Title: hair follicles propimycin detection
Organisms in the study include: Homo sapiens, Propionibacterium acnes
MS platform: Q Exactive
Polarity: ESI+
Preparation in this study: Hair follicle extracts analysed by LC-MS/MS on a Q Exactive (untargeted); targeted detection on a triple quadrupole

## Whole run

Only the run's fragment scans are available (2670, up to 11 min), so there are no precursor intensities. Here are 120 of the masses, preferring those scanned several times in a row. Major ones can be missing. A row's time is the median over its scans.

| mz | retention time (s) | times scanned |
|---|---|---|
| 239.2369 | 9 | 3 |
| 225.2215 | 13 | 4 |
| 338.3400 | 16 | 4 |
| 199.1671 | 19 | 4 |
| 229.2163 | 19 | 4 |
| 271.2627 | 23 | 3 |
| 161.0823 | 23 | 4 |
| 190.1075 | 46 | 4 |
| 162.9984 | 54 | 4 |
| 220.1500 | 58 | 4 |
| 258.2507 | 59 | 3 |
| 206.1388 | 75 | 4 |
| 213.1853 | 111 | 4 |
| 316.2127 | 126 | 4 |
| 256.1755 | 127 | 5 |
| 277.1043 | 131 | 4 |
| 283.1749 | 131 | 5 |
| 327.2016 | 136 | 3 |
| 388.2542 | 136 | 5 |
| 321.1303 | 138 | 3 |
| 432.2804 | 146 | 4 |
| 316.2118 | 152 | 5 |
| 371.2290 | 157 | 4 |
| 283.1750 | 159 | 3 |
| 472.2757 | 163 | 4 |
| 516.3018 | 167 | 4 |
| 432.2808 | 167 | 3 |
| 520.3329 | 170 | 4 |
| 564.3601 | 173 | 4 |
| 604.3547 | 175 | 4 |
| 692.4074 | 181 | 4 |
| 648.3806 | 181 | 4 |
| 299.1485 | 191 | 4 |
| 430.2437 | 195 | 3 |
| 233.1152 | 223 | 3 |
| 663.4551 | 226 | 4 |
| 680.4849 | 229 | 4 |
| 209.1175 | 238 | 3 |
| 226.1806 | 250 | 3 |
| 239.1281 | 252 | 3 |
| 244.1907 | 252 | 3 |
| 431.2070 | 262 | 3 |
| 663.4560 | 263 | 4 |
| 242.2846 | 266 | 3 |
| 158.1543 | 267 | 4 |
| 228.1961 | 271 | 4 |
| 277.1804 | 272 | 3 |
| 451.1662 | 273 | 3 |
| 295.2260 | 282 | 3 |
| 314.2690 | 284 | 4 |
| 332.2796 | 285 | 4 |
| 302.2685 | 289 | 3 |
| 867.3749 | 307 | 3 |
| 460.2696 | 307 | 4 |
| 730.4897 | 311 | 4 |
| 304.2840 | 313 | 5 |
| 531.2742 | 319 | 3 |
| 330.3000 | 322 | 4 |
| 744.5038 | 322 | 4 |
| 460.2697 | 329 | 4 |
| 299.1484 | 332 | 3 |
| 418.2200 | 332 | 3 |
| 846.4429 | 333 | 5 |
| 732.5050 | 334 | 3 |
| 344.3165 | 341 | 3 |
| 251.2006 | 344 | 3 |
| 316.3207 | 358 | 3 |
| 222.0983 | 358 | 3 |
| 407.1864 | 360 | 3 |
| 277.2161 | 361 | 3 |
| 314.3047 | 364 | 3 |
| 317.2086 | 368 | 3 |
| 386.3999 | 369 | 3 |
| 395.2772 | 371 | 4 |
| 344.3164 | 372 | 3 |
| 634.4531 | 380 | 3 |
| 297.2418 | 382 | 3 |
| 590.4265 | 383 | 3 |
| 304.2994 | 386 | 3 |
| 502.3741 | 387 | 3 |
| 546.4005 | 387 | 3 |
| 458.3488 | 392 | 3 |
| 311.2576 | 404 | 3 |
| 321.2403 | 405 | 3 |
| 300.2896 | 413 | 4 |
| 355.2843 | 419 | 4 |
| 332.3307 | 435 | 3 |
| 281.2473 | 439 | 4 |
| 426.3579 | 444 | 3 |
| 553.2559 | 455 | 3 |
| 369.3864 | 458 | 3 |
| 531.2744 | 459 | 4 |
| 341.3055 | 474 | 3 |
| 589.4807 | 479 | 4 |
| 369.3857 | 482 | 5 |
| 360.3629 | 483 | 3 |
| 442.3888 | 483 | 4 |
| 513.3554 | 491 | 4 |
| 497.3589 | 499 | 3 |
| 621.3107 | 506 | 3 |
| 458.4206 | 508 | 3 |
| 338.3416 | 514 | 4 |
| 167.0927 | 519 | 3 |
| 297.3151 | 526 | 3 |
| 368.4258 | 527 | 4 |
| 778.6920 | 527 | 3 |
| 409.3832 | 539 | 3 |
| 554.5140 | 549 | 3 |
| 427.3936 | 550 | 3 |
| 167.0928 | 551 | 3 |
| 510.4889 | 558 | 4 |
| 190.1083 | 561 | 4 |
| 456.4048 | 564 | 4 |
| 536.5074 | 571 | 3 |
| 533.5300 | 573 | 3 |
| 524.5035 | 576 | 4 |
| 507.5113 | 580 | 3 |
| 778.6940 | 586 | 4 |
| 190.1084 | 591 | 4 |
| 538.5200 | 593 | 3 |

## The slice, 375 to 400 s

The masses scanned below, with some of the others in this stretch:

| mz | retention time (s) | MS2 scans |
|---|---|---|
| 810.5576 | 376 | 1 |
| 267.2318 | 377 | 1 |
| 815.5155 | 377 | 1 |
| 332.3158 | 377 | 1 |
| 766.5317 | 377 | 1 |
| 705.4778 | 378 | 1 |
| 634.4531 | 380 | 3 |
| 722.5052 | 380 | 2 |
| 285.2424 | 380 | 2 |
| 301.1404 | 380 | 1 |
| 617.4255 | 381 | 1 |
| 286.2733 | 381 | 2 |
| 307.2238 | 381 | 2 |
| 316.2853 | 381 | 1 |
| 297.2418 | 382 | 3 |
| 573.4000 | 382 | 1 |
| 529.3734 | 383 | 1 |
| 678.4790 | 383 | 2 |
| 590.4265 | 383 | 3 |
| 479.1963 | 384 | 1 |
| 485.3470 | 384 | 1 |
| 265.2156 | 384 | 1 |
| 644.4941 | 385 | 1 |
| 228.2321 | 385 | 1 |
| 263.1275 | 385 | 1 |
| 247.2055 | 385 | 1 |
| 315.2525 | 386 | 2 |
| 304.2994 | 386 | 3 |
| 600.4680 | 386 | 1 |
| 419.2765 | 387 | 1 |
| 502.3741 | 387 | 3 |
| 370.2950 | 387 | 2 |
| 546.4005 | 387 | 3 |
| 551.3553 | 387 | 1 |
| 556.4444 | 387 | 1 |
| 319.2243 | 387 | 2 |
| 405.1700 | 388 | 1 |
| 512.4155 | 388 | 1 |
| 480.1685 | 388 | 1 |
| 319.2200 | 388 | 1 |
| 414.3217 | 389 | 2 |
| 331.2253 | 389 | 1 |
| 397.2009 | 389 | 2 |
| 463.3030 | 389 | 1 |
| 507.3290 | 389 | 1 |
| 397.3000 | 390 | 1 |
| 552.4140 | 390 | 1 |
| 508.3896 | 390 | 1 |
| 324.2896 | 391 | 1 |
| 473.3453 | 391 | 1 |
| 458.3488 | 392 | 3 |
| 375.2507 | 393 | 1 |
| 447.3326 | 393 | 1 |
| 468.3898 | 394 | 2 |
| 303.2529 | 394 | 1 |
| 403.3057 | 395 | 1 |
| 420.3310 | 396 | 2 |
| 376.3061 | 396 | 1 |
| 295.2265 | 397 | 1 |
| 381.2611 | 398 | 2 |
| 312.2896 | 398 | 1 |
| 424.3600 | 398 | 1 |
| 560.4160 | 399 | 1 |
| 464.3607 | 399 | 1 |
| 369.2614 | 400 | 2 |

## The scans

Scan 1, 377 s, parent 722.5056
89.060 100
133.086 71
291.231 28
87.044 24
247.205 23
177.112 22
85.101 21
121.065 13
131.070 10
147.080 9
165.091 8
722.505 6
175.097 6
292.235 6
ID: Tentatively CCCCCCCCCc1ccc(OCCOCCOCCOCCOCCOCCOCCOCCOCCOCCOCCO)cc1 or a related isomer (C37H68O12, [M+NH4]+). (p = 0.52).
Possible structures for C37H68O12 [M+NH4]+ (probability): CCCCCCCCCc1ccc(OCCOCCOCCOCCOCCOCCOCCOCCOCCOCCOCCO)cc1: 34%; CCCCCCC(C)(C)c1ccc(OCCOCCOCCOCCOCCOCCOCCOCCOCCOCCOCCO)cc1: 9%; CCC(C)CCC(CC)c1ccc(OCCOCCOCCOCCOCCOCCOCCOCCOCCOCCOCCO)cc1: 4%; something else: 53%
Peak assignments: 85.101: C6H13+; 87.044: C4H7O2+; 89.060: C4H9O2+; 121.065: C8H9O+; 131.070: C6H11O3+; 133.086: C6H13O3+; 147.080: C10H11O+; 165.091: C10H13O2+; 175.097: C8H15O4+; 177.112: C8H17O4+; 247.205: C17H27O+; 291.231: C19H31O2+; 722.505: C37H72NO12+ (precursor)

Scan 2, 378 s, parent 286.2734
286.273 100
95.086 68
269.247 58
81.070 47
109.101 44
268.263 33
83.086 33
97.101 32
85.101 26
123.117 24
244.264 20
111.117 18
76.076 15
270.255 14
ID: Likely Pentadecanoyl Ethanolamide, CCCCCCCCCCCCCCC(=O)NCCO or a close isomer (C17H35NO2, [M+H]+). (p = 0.78).
Possible structures for C17H35NO2 [M+H]+ (probability): Pentadecanoyl Ethanolamide, CCCCCCCCCCCCCCC(=O)NCCO: 10%; something else: 90%
Peak assignments: 76.076: C3H10NO+; 81.070: C6H9+; 83.086: C6H11+; 85.101: C6H13+; 95.086: C7H11+; 97.101: C7H13+; 109.101: C8H13+; 111.117: C8H15+; 244.264: C15H34NO+ (C2H2O lost); 268.263: C17H34NO+ (H2O lost); 269.247: C17H33O2+ (NH3 lost); 286.273: C17H36NO2+ (precursor)

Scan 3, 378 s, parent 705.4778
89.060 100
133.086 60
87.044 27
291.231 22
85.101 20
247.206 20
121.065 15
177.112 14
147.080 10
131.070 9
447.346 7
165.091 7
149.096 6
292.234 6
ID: Elutes with scan 1, and the two masses fit one molecule, C37H68O12, as [M+NH4]+ there and [M+H]+ here. Tentatively CCCCCCCCCc1ccc(OCCOCCOCCOCCOCCOCCOCCOCCOCCOCCOCCO)cc1 or a related isomer (C37H68O12, [M+H]+). (p = 0.52).
Possible structures for C37H68O12 [M+H]+ (probability): CCCCCCCCCc1ccc(OCCOCCOCCOCCOCCOCCOCCOCCOCCOCCOCCO)cc1: 38%; CCCCCCC(C)(C)c1ccc(OCCOCCOCCOCCOCCOCCOCCOCCOCCOCCOCCO)cc1: 4%; CCC(C)CCC(CC)c1ccc(OCCOCCOCCOCCOCCOCCOCCOCCOCCOCCOCCO)cc1: 3%; something else: 55%
Peak assignments: 85.101: C6H13+; 87.044: C4H7O2+; 89.060: C4H9O2+; 121.065: C8H9O+; 131.070: C6H11O3+; 133.086: C6H13O3+; 147.080: C10H11O+; 149.096: C10H13O+; 165.091: C10H13O2+; 177.112: C8H17O4+; 247.206: C17H27O+; 291.231: C19H31O2+

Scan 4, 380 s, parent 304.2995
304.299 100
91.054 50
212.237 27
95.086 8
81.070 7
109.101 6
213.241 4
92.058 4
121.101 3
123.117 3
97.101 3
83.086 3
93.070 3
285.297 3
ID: Likely Benzododecinium, CCCCCCCCCCCC[N+](C)(C)Cc1ccccc1 or a close isomer (C21H38N, [M]+). (p = 0.89).
Peak assignments: 81.070: C6H9+; 83.086: C6H11+; 91.054: C7H7+; 93.070: C7H9+; 95.086: C7H11+; 97.101: C7H13+; 109.101: C8H13+; 212.237: C14H30N+ (C7H8 lost); 304.299: C21H38N+ (precursor)

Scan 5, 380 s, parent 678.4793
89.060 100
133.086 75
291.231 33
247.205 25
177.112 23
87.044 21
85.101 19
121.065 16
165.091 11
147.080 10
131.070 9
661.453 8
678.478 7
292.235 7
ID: Tentatively CCCCCCCCCc1ccc(OCCOCCOCCOCCOCCOCCOCCOCCOCCOCCO)cc1 or a related isomer (C35H64O11, [M+NH4]+). (p = 0.52). Likely class: Phenol ethers.
Possible structures for C35H64O11 [M+NH4]+ (probability): CCCCCCCCCc1ccc(OCCOCCOCCOCCOCCOCCOCCOCCOCCOCCO)cc1: 18%; CCCCCCC(C)(C)c1ccc(OCCOCCOCCOCCOCCOCCOCCOCCOCCOCCO)cc1: 14%; CC(C)CC(C)CC(C)c1ccc(OCCOCCOCCOCCOCCOCCOCCOCCOCCOCCO)cc1: 6%; something else: 62%
Peak assignments: 85.101: C6H13+; 87.044: C4H7O2+; 89.060: C4H9O2+; 121.065: C8H9O+; 131.070: C6H11O3+; 133.086: C6H13O3+; 147.080: C10H11O+; 165.091: C10H13O2+; 177.112: C8H17O4+; 247.205: C17H27O+; 291.231: C19H31O2+; 661.453: C35H65O11+ (NH3 lost); 678.478: C35H68NO11+ (precursor)

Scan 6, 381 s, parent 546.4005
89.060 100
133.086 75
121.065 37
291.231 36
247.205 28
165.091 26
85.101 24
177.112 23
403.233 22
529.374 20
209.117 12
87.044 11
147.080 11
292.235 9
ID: Tentatively CCCCCCCCCc1ccc(OCCOCCOCCOCCOCCOCCOCCO)cc1 or a related isomer (C29H52O8, [M+NH4]+). (p = 0.52).
Possible structures for C29H52O8 [M+NH4]+ (probability): CCCCCCCCCc1ccc(OCCOCCOCCOCCOCCOCCOCCO)cc1: 22%; CCCCCCC(C)(C)c1ccc(OCCOCCOCCOCCOCCOCCOCCO)cc1: 18%; something else: 60%
Peak assignments: 85.101: C6H13+; 87.044: C4H7O2+; 121.065: C8H9O+; 147.080: C10H11O+; 165.091: C10H13O2+; 209.117: C12H17O3+; 247.205: C17H27O+; 291.231: C19H31O2+; 403.233: C20H35O8+; 529.374: C29H53O8+ (NH3 lost)

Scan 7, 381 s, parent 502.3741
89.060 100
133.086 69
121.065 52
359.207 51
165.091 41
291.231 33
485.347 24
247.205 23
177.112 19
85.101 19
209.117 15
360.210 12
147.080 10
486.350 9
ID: Ion C27H52NO7+, likely [M+NH4]+ of C27H48O7; structure open. (p = 0.99). Likely class: Benzene and substituted derivatives.
Possible structures for C27H48O7 [M+NH4]+ (probability): CCCCCCC(C)(C)c1ccc(OCCOCCOCCOCCOCCOCCO)cc1: 21%; CCCCCCCCCc1ccc(OCCOCCOCCOCCOCCOCCO)cc1: 14%; something else: 65%
Peak assignments: 85.101: C6H13+; 121.065: C8H9O+; 147.080: C10H11O+; 165.091: C10H13O2+; 209.117: C12H17O3+; 247.205: C17H27O+; 359.207: C18H31O7+; 485.347: C27H49O7+ (NH3 lost)

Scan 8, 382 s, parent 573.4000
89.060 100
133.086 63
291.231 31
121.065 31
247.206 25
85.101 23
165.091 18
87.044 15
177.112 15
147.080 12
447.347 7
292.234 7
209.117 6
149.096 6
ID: Tentatively CCCCCCCCCc1ccc(OCCOCCOCCOCCOCCOCCOCCOCCO)cc1 or a related isomer (C31H56O9, [M+H]+). (p = 0.52). Likely class: Phenol ethers.
Possible structures for C31H56O9 [M+H]+ (probability): CCCCCCCCCc1ccc(OCCOCCOCCOCCOCCOCCOCCOCCO)cc1: 25%; CCCCCCC(C)(C)c1ccc(OCCOCCOCCOCCOCCOCCOCCOCCO)cc1: 6%; CCC(C)CCC(CC)c1ccc(OCCOCCOCCOCCOCCOCCOCCOCCO)cc1: 3%; something else: 66%
Peak assignments: 85.101: C6H13+; 87.044: C4H7O2+; 121.065: C8H9O+; 147.080: C10H11O+; 149.096: C10H13O+; 165.091: C10H13O2+; 209.117: C12H17O3+; 247.206: C17H27O+; 291.231: C19H31O2+; 447.347: C28H47O4+

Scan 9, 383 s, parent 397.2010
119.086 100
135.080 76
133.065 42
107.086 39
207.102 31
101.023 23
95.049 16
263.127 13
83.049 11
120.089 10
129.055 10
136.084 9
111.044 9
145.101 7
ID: Ion C24H29O5+, likely [M+H]+ of C24H28O5; structure open. (p = 0.73).
Peak assignments: 83.049: C5H7O+; 95.049: C6H7O+; 101.023: C4H5O3+; 107.086: C8H11+; 111.044: C6H7O2+; 119.086: C9H11+; 129.055: C6H9O3+; 133.065: C9H9O+; 135.080: C9H11O+; 145.101: C11H13+; 207.102: C12H15O3+; 263.127: C15H19O4+

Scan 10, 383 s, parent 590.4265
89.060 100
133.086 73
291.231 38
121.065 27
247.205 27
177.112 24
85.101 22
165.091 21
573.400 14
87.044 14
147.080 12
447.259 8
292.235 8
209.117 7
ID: Elutes with scan 8, and together they fit one molecule, C31H56O9, as [M+H]+ there and [M+NH4]+ here. Tentatively CCCCCCCCCc1ccc(OCCOCCOCCOCCOCCOCCOCCOCCO)cc1 or a related isomer (C31H56O9, [M+NH4]+). (p = 0.52).
Possible structures for C31H56O9 [M+NH4]+ (probability): CCCCCCCCCc1ccc(OCCOCCOCCOCCOCCOCCOCCOCCO)cc1: 30%; CCCCCCC(C)(C)c1ccc(OCCOCCOCCOCCOCCOCCOCCOCCO)cc1: 20%; something else: 50%
Peak assignments: 85.101: C6H13+; 87.044: C4H7O2+; 121.065: C8H9O+; 147.080: C10H11O+; 165.091: C10H13O2+; 209.117: C12H17O3+; 247.205: C17H27O+; 291.231: C19H31O2+; 447.259: C22H39O9+; 573.400: C31H57O9+ (NH3 lost)

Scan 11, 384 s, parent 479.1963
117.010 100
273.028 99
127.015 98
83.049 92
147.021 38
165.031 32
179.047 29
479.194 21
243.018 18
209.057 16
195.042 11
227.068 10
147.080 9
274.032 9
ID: Ion C21H37O8P2+, likely [M+H]+ of C21H36O8P2; structure open. A better scan would help confirm this. (p = 0.73).
Possible structures for C21H36O8P2 [M+H]+ (probability): COP(=O)(OC)OCC1(CO)COP(Oc2ccc(C(C)(C)C)cc2C(C)(C)C)OC1 (in silico): 10%; something else: 90%
Peak assignments: 83.049: C5H7O+; 127.015: C2H8O4P+; 147.021: C5H8O3P+; 147.080: C10H11O+; 165.031: C5H10O4P+; 179.047: C6H12O4P+; 195.042: C6H12O5P+; 209.057: C7H14O5P+; 243.018: C6H13O6P2+; 273.028: C7H15O7P2+; 479.194: C21H37O8P2+ (precursor)

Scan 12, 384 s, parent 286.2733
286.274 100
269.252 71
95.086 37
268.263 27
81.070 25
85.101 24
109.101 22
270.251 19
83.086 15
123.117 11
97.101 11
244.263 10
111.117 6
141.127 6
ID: The ion is C17H36NO2+. (p = 1.00).
Peak assignments: 81.070: C6H9+; 83.086: C6H11+; 85.101: C6H13+; 95.086: C7H11+; 97.101: C7H13+; 109.101: C8H13+; 111.117: C8H15+; 141.127: C9H17O+; 244.263: C15H34NO+ (C2H2O lost); 268.263: C17H34NO+ (H2O lost); 286.274: C17H36NO2+ (precursor)

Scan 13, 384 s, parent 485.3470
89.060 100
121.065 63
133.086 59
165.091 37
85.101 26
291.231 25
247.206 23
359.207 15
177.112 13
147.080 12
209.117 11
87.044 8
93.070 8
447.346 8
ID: Elutes with scan 7, and the two masses fit one molecule, C27H48O7, as [M+NH4]+ there and [M+H]+ here. Tentatively CCCCCCCCCc1ccc(OCCOCCOCCOCCOCCOCCO)cc1 or a related isomer (C27H48O7, [M+H]+). (p = 0.51).
Possible structures for C27H48O7 [M+H]+ (probability): CCCCCCCCCc1ccc(OCCOCCOCCOCCOCCOCCO)cc1: 12%; CCCCCCC(C)(C)c1ccc(OCCOCCOCCOCCOCCOCCO)cc1: 12%; something else: 76%
Peak assignments: 85.101: C6H13+; 87.044: C4H7O2+; 93.070: C7H9+; 121.065: C8H9O+; 147.080: C10H11O+; 165.091: C10H13O2+; 209.117: C12H17O3+; 247.206: C17H27O+; 291.231: C19H31O2+; 359.207: C18H31O7+

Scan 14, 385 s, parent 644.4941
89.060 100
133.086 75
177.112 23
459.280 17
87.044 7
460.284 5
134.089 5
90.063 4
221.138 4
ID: Ion C32H70NO11+, likely [M+NH4]+ of C32H66O11; structure open. (p = 0.90). Likely class: Organooxygen compounds.
Possible structures for C32H66O11 [M+NH4]+ (probability): CCCCCCCCCCCCOCCOCCOCCOCCOCCOCCOCCOCCOCCOCCO: 37%; CC(C)CC(C)CC(CC(C)C)OCCOCCOCCOCCOCCOCCOCCOCCOCCOCCO: 6%; CCCCCCCCCCC(C)OCCOCCOCCOCCOCCOCCOCCOCCOCCOCCO (in silico): 4%; something else: 53%
Peak assignments: 87.044: C4H7O2+; 89.060: C4H9O2+; 133.086: C6H13O3+; 177.112: C8H17O4+; 459.280: C20H43O11+

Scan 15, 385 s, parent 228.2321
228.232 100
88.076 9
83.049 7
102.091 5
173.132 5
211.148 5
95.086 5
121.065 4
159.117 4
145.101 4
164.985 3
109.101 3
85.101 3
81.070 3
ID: The ion is C14H30NO+.

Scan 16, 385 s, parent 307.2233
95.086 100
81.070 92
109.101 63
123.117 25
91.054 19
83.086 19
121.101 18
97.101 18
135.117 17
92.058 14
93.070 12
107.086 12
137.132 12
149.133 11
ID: Fragments with one fitting formula: 137.132 C10H17+, 109.101 C8H13+, 107.086 C8H11+, 97.101 C7H13+, 95.086 C7H11+, 93.070 C7H9+, 91.054 C7H7+, 83.086 C6H11+, 81.070 C6H9+. Often a marker: 91.054 (benzyl or tropylium); isomers are possible.

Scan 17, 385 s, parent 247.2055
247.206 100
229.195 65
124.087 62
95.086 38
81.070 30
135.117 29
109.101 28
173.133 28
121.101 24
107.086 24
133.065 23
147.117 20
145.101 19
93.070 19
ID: The ion is C17H27O+. Possibly formed in the source. (p = 1.00).
Peak assignments: 81.070: C6H9+; 93.070: C7H9+; 95.086: C7H11+; 107.086: C8H11+; 109.101: C8H13+; 133.065: C9H9O+; 145.101: C11H13+; 147.117: C11H15+; 173.133: C13H17+ (C4H10O lost); 229.195: C17H25+ (H2O lost); 247.206: C17H27O+ (precursor)

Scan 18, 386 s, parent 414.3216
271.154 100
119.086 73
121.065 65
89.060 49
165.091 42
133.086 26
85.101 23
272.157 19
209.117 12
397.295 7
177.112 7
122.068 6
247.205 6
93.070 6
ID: Tentatively nonoxynol 4, CCCCCCCCCc1ccc(OCCOCCOCCOCCO)cc1 or a related isomer (C23H40O5, [M+NH4]+). (p = 0.50).
Possible structures for C23H40O5 [M+NH4]+ (probability): nonoxynol 4, CCCCCCCCCc1ccc(OCCOCCOCCOCCO)cc1: 8%; CCCCCCC(C)(C)c1ccc(OCCOCCOCCOCCO)cc1: 5%; something else: 87%
Peak assignments: 85.101: C6H13+; 93.070: C7H9+; 119.086: C9H11+; 121.065: C8H9O+; 165.091: C10H13O2+; 209.117: C12H17O3+; 271.154: C14H23O5+; 397.295: C23H41O5+ (NH3 lost)

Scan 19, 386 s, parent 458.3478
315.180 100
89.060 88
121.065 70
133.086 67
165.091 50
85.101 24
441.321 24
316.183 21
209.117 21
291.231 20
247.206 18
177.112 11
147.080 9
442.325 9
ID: Ion C25H48NO6+, likely [M+NH4]+ of C25H44O6; structure open. (p = 0.99). Likely class: Benzene and substituted derivatives.
Possible structures for C25H44O6 [M+NH4]+ (probability): CCCCCCC(C)(C)c1ccc(OCCOCCOCCOCCOCCO)cc1: 28%; CCCCCCCCCc1ccc(OCCOCCOCCOCCOCCO)cc1: 14%; something else: 58%
Peak assignments: 85.101: C6H13+; 121.065: C8H9O+; 147.080: C10H11O+; 165.091: C10H13O2+; 209.117: C12H17O3+; 247.206: C17H27O+; 315.180: C16H27O6+; 441.321: C25H45O6+ (NH3 lost)

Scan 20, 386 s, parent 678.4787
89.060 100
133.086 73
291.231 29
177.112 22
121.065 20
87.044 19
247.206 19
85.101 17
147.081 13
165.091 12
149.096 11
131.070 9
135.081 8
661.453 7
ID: Tentatively CCCCCCCCCc1ccc(OCCOCCOCCOCCOCCOCCOCCOCCOCCOCCO)cc1 or a related isomer (C35H64O11, [M+NH4]+). (p = 0.52). Likely class: Phenol ethers.
Possible structures for C35H64O11 [M+NH4]+ (probability): CCCCCCCCCc1ccc(OCCOCCOCCOCCOCCOCCOCCOCCOCCOCCO)cc1: 18%; CCCCCCC(C)(C)c1ccc(OCCOCCOCCOCCOCCOCCOCCOCCOCCOCCO)cc1: 14%; CC(C)CC(C)CC(C)c1ccc(OCCOCCOCCOCCOCCOCCOCCOCCOCCOCCO)cc1: 6%; something else: 62%
Peak assignments: 85.101: C6H13+; 87.044: C4H7O2+; 89.060: C4H9O2+; 121.065: C8H9O+; 131.070: C6H11O3+; 133.086: C6H13O3+; 135.081: C9H11O+; 147.081: C10H11O+; 149.096: C10H13O+; 165.091: C10H13O2+; 177.112: C8H17O4+; 247.206: C17H27O+; 291.231: C19H31O2+; 661.453: C35H65O11+ (NH3 lost)

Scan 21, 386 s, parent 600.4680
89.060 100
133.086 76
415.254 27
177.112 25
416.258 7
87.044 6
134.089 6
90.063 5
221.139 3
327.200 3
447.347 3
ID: Likely Polidocanol, CCCCCCCCCCCCOCCOCCOCCOCCOCCOCCOCCOCCOCCO or a close isomer (C30H62O10, [M+NH4]+). (p = 0.72).
Peak assignments: 87.044: C4H7O2+; 89.060: C4H9O2+; 133.086: C6H13O3+; 177.112: C8H17O4+; 415.254: C18H39O10+

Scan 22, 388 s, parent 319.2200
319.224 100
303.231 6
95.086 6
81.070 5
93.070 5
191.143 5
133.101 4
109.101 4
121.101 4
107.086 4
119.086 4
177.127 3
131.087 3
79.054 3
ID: Fragments with one fitting formula: 133.101 C10H13+, 119.086 C9H11+, 109.101 C8H13+, 107.086 C8H11+, 95.086 C7H11+, 93.070 C7H9+, 81.070 C6H9+, 79.054 C6H7+.

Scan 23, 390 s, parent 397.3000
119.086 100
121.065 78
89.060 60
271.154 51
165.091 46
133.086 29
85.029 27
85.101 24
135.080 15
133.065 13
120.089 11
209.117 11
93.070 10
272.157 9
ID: Fragments with one fitting formula: 119.086 C9H11+, 93.070 C7H9+, 89.060 C4H9O2+, 85.101 C6H13+, 85.029 C4H5O2+. Often a marker: 89.060 (polyethylene glycol unit); isomers are possible.

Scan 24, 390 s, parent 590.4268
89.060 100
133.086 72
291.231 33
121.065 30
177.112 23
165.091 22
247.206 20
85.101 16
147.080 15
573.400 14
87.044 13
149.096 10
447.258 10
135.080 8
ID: Comes out with scan 8, and together they fit one molecule, C31H56O9, as [M+H]+ there and [M+NH4]+ here. Tentatively CCCCCCCCCc1ccc(OCCOCCOCCOCCOCCOCCOCCOCCO)cc1 or a related isomer (C31H56O9, [M+NH4]+). (p = 0.52).
Possible structures for C31H56O9 [M+NH4]+ (probability): CCCCCCCCCc1ccc(OCCOCCOCCOCCOCCOCCOCCOCCO)cc1: 30%; CCCCCCC(C)(C)c1ccc(OCCOCCOCCOCCOCCOCCOCCOCCO)cc1: 20%; something else: 50%
Peak assignments: 85.101: C6H13+; 87.044: C4H7O2+; 121.065: C8H9O+; 135.080: C9H11O+; 147.080: C10H11O+; 149.096: C10H13O+; 165.091: C10H13O2+; 247.206: C17H27O+; 291.231: C19H31O2+; 447.258: C22H39O9+; 573.400: C31H57O9+ (NH3 lost)

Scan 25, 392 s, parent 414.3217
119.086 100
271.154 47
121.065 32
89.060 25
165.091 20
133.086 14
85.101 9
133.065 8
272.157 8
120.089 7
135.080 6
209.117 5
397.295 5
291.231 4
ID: Tentatively nonoxynol 4, CCCCCCCCCc1ccc(OCCOCCOCCOCCO)cc1 or a related isomer (C23H40O5, [M+NH4]+). (p = 0.50).
Possible structures for C23H40O5 [M+NH4]+ (probability): nonoxynol 4, CCCCCCCCCc1ccc(OCCOCCOCCOCCO)cc1: 8%; CCCCCCC(C)(C)c1ccc(OCCOCCOCCOCCO)cc1: 5%; something else: 87%
Peak assignments: 85.101: C6H13+; 119.086: C9H11+; 121.065: C8H9O+; 133.065: C9H9O+; 135.080: C9H11O+; 165.091: C10H13O2+; 209.117: C12H17O3+; 271.154: C14H23O5+; 397.295: C23H41O5+ (NH3 lost)

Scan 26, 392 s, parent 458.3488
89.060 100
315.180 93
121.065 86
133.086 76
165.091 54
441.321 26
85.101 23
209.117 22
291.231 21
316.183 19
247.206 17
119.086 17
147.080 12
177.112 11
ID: Ion C25H48NO6+, likely [M+NH4]+ of C25H44O6; structure open. (p = 0.99).
Possible structures for C25H44O6 [M+NH4]+ (probability): CCCCCCC(C)(C)c1ccc(OCCOCCOCCOCCOCCO)cc1: 28%; CCCCCCCCCc1ccc(OCCOCCOCCOCCOCCO)cc1: 14%; something else: 58%
Peak assignments: 85.101: C6H13+; 119.086: C9H11+; 121.065: C8H9O+; 147.080: C10H11O+; 165.091: C10H13O2+; 209.117: C12H17O3+; 247.206: C17H27O+; 315.180: C16H27O6+; 441.321: C25H45O6+ (NH3 lost)

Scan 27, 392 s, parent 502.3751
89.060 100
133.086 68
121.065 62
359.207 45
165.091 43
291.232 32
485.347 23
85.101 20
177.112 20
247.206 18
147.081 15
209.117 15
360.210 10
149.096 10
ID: Comes out with scan 13, and together they fit one molecule, C27H48O7, as [M+H]+ there and [M+NH4]+ here. So this ion is probably C27H52NO7+.
Possible structures for C27H48O7 [M+NH4]+ (probability): CCCCCCC(C)(C)c1ccc(OCCOCCOCCOCCOCCOCCO)cc1: 21%; CCCCCCCCCc1ccc(OCCOCCOCCOCCOCCOCCO)cc1: 14%; something else: 65%
Peak assignments: 85.101: C6H13+; 121.065: C8H9O+; 147.081: C10H11O+; 149.096: C10H13O+; 165.091: C10H13O2+; 209.117: C12H17O3+; 247.206: C17H27O+; 359.207: C18H31O7+; 485.347: C27H49O7+ (NH3 lost)

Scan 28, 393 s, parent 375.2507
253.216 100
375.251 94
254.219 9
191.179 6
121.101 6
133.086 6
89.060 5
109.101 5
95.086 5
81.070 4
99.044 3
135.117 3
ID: The ion is C21H36NaO4+. Another ion of the same compound would help confirm this. (p = 0.91).
Peak assignments: 95.086: C7H11+; 109.101: C8H13+; 191.179: C14H23+; 253.216: C16H29O2+; 375.251: C21H36NaO4+ (precursor)

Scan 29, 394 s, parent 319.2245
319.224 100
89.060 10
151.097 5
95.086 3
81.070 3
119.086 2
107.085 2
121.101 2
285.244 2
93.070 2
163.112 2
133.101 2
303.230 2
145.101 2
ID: Tentative composition C18H32NaO3+. (p = 0.78).
Peak assignments: 81.070: C6H9+; 93.070: C7H9+; 95.086: C7H11+; 107.085: C8H11+; 119.086: C9H11+; 133.101: C10H13+; 145.101: C11H13+; 163.112: C11H15O+; 319.224: C18H32NaO3+ (precursor)

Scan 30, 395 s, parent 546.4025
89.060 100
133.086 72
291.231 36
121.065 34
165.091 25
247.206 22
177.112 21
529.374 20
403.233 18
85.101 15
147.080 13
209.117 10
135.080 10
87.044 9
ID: Tentatively CCCCCCCCCc1ccc(OCCOCCOCCOCCOCCOCCOCCO)cc1 or a related isomer (C29H52O8, [M+NH4]+). (p = 0.52).
Possible structures for C29H52O8 [M+NH4]+ (probability): CCCCCCCCCc1ccc(OCCOCCOCCOCCOCCOCCOCCO)cc1: 22%; CCCCCCC(C)(C)c1ccc(OCCOCCOCCOCCOCCOCCOCCO)cc1: 18%; something else: 60%
Peak assignments: 85.101: C6H13+; 87.044: C4H7O2+; 121.065: C8H9O+; 135.080: C9H11O+; 147.080: C10H11O+; 165.091: C10H13O2+; 209.117: C12H17O3+; 247.206: C17H27O+; 291.231: C19H31O2+; 403.233: C20H35O8+; 529.374: C29H53O8+ (NH3 lost)

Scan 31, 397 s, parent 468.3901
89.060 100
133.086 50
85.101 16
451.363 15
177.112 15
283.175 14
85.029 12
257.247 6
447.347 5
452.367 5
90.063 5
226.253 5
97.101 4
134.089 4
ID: Ion C24H54NO7+, likely [M+NH4]+ of C24H50O7; structure open. (p = 0.80). Likely class: Organooxygen compounds.
Possible structures for C24H50O7 [M+NH4]+ (probability): Hexaethylene glycol monododecyl ether, CCCCCCCCCCCCOCCOCCOCCOCCOCCOCCO: 34%; CCCCCCCCCCC(C)OCCOCCOCCOCCOCCOCCO (in silico): 5%; something else: 61%
Peak assignments: 85.029: C4H5O2+; 85.101: C6H13+; 97.101: C7H13+; 226.253: C15H32N+; 257.247: C16H33O2+; 283.175: C12H27O7+; 451.363: C24H51O7+ (NH3 lost)

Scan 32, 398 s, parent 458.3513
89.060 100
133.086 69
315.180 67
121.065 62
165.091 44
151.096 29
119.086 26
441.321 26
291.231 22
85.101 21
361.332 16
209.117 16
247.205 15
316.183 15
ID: Fragments with one fitting formula: 119.086 C9H11+, 89.060 C4H9O2+, 85.101 C6H13+. Often a marker: 89.060 (polyethylene glycol unit); isomers are possible.

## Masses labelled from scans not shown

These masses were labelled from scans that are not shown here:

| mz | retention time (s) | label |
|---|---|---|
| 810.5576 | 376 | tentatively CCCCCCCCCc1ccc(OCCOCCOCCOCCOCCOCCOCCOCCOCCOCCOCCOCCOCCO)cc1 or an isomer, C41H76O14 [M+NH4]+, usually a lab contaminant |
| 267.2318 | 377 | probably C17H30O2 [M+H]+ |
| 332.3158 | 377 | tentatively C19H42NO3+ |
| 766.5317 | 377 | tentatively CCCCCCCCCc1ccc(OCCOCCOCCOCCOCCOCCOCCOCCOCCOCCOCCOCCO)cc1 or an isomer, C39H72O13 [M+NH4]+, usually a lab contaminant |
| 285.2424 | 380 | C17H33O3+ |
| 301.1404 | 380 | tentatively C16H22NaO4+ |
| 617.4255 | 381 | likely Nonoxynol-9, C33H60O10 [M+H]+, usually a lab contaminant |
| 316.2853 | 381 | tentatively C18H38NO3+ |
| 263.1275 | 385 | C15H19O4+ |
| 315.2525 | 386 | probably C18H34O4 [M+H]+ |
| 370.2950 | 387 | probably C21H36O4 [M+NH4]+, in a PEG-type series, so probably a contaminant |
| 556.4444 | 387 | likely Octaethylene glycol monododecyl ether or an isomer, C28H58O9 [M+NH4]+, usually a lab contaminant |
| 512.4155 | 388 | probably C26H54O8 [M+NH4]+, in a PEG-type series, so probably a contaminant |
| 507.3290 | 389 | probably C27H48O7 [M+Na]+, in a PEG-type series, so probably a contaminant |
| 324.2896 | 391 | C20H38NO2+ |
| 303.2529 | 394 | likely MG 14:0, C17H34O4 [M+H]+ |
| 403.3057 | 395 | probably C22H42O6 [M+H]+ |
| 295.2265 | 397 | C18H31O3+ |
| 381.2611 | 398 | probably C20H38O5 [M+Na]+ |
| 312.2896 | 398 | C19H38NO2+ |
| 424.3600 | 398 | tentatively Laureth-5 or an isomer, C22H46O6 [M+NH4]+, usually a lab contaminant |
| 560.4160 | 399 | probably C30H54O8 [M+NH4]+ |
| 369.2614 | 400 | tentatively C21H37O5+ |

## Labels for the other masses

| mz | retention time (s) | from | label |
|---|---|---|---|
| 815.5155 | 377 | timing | probably [M+Na]+ of the molecule that gives 810.5576 (C41H76O14), usually a lab contaminant |
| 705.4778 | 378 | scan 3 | tentatively CCCCCCCCCc1ccc(OCCOCCOCCOCCOCCOCCOCCOCCOCCOCCOCCO)cc1 or an isomer, C37H68O12 [M+H]+, usually a lab contaminant |
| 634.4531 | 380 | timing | probably [M+NH4]+ of the molecule that gives 617.4255 (likely Nonoxynol-9), usually a lab contaminant |
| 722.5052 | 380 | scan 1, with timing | probably [M+NH4]+ of the molecule that gives 705.4778 (C37H68O12), usually a lab contaminant |
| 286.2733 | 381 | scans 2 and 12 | likely Pentadecanoyl Ethanolamide or an isomer, C17H35NO2 [M+H]+ |
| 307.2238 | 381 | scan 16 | no label |
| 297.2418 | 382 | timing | probably [M+H-H2O]+ of the molecule that gives 315.2525 (C18H34O4) |
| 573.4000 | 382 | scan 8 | tentatively CCCCCCCCCc1ccc(OCCOCCOCCOCCOCCOCCOCCOCCO)cc1 or an isomer, C31H56O9 [M+H]+, usually a lab contaminant |
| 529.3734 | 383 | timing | probably [M+H]+ of the molecule that gives 546.4005 (tentatively CCCCCCCCCc1ccc(OCCOCCOCCOCCOCCOCCOCCO)cc1 or an isomer), usually a lab contaminant |
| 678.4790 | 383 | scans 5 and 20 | tentatively CCCCCCCCCc1ccc(OCCOCCOCCOCCOCCOCCOCCOCCOCCOCCO)cc1 or an isomer, C35H64O11 [M+NH4]+, usually a lab contaminant |
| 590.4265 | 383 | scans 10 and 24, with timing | probably [M+NH4]+ of the molecule that gives 573.4000 (tentatively CCCCCCCCCc1ccc(OCCOCCOCCOCCOCCOCCOCCOCCO)cc1 or an isomer), usually a lab contaminant |
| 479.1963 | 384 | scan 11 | probably C21H36O8P2 [M+H]+ |
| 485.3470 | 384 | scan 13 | tentatively CCCCCCCCCc1ccc(OCCOCCOCCOCCOCCOCCO)cc1 or an isomer, C27H48O7 [M+H]+, usually a lab contaminant |
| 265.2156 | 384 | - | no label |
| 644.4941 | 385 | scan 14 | probably C32H66O11 [M+NH4]+, in a PEG-type series, so probably a contaminant |
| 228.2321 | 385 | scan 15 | probably C14H30NO+ |
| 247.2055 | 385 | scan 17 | C17H27O+ |
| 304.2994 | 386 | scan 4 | likely Benzododecinium or an isomer, C21H38N [M]+, usually a lab contaminant |
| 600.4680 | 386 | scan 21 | likely Polidocanol or an isomer, C30H62O10 [M+NH4]+, usually a lab contaminant |
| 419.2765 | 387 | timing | probably [M+Na]+ of the molecule that gives 414.3217 (tentatively nonoxynol 4 or an isomer), usually a lab contaminant |
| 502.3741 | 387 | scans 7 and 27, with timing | probably [M+NH4]+ of the molecule that gives 485.3470 (tentatively CCCCCCCCCc1ccc(OCCOCCOCCOCCOCCOCCO)cc1 or an isomer), usually a lab contaminant |
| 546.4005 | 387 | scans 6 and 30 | tentatively CCCCCCCCCc1ccc(OCCOCCOCCOCCOCCOCCOCCO)cc1 or an isomer, C29H52O8 [M+NH4]+, usually a lab contaminant |
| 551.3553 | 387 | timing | probably [M+Na]+ of the molecule that gives 546.4005 (tentatively CCCCCCCCCc1ccc(OCCOCCOCCOCCOCCOCCOCCO)cc1 or an isomer), usually a lab contaminant |
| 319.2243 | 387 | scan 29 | tentatively C18H32NaO3+ |
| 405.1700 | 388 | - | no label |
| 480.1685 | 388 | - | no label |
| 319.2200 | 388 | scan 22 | no label |
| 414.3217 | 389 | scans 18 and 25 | tentatively nonoxynol 4 or an isomer, C23H40O5 [M+NH4]+, usually a lab contaminant |
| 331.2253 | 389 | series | likely a PEG-type polymer or detergent, one of a series 44.026 Da apart in neutral mass |
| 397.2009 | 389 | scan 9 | probably C24H28O5 [M+H]+ |
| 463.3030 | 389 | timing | probably [M+Na]+ of the molecule that gives 458.3488 (C25H44O6), in a PEG-type series, so probably a contaminant |
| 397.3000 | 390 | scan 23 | no label |
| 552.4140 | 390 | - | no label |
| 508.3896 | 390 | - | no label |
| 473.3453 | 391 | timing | probably [M+Na]+ of the molecule that gives 468.3898 (C24H50O7), in a PEG-type series, so probably a contaminant |
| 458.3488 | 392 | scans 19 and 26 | probably C25H44O6 [M+NH4]+, in a PEG-type series, so probably a contaminant |
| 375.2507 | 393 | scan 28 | probably C21H36NaO4+, in a PEG-type series, so probably a contaminant |
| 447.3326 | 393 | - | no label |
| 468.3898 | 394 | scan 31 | probably C24H50O7 [M+NH4]+, in a PEG-type series, so probably a contaminant |
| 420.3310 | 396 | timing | probably [M+NH4]+ of the molecule that gives 403.3057 (C22H42O6) |
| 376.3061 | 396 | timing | probably [M+NH4]+ of the molecule that gives 381.2611 (C20H38O5) |
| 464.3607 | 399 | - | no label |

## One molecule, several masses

- At 376 s, 2 masses probably come from one molecule, tentatively CCCCCCCCCc1ccc(OCCOCCOCCOCCOCCOCCOCCOCCOCCOCCOCCOCCOCCO)cc1 or an isomer (C41H76O14), usually a lab contaminant: 810.5576 [M+NH4]+ and 815.5155 [M+Na]+.
- At 378 s, 2 masses probably come from one molecule, tentatively CCCCCCCCCc1ccc(OCCOCCOCCOCCOCCOCCOCCOCCOCCOCCOCCO)cc1 or an isomer (C37H68O12), usually a lab contaminant: 705.4778 [M+H]+ and 722.5052 [M+NH4]+.
- At 381 s, 2 masses probably come from one molecule, likely Nonoxynol-9 (C33H60O10), usually a lab contaminant: 617.4255 [M+H]+ and 634.4531 [M+NH4]+.
- At 382 s, 2 masses probably come from one molecule, tentatively CCCCCCCCCc1ccc(OCCOCCOCCOCCOCCOCCOCCOCCO)cc1 or an isomer (C31H56O9), usually a lab contaminant: 573.4000 [M+H]+ and 590.4265 [M+NH4]+.
- At 384 s, 2 masses probably come from one molecule, tentatively CCCCCCCCCc1ccc(OCCOCCOCCOCCOCCOCCO)cc1 or an isomer (C27H48O7), usually a lab contaminant: 485.3470 [M+H]+ and 502.3741 [M+NH4]+.
- At 386 s, 2 masses probably come from one molecule, C18H34O4: 315.2525 [M+H]+ and 297.2418 [M+H-H2O]+.
- At 387 s, 3 masses probably come from one molecule, tentatively CCCCCCCCCc1ccc(OCCOCCOCCOCCOCCOCCOCCO)cc1 or an isomer (C29H52O8), usually a lab contaminant: 546.4005 [M+NH4]+, 529.3734 [M+H]+ and 551.3553 [M+Na]+.
- At 389 s, 2 masses probably come from one molecule, tentatively nonoxynol 4 or an isomer (C23H40O5), usually a lab contaminant: 414.3217 [M+NH4]+ and 419.2765 [M+Na]+.
- At 392 s, 2 masses probably come from one molecule, C25H44O6, in a PEG-type series, so probably a contaminant: 458.3488 [M+NH4]+ and 463.3030 [M+Na]+.
- At 394 s, 2 masses probably come from one molecule, C24H50O7, in a PEG-type series, so probably a contaminant: 468.3898 [M+NH4]+ and 473.3453 [M+Na]+.
- At 395 s, 2 masses probably come from one molecule, C22H42O6: 403.3057 [M+H]+ and 420.3310 [M+NH4]+.
- At 398 s, 2 masses probably come from one molecule, C20H38O5: 381.2611 [M+Na]+ and 376.3061 [M+NH4]+.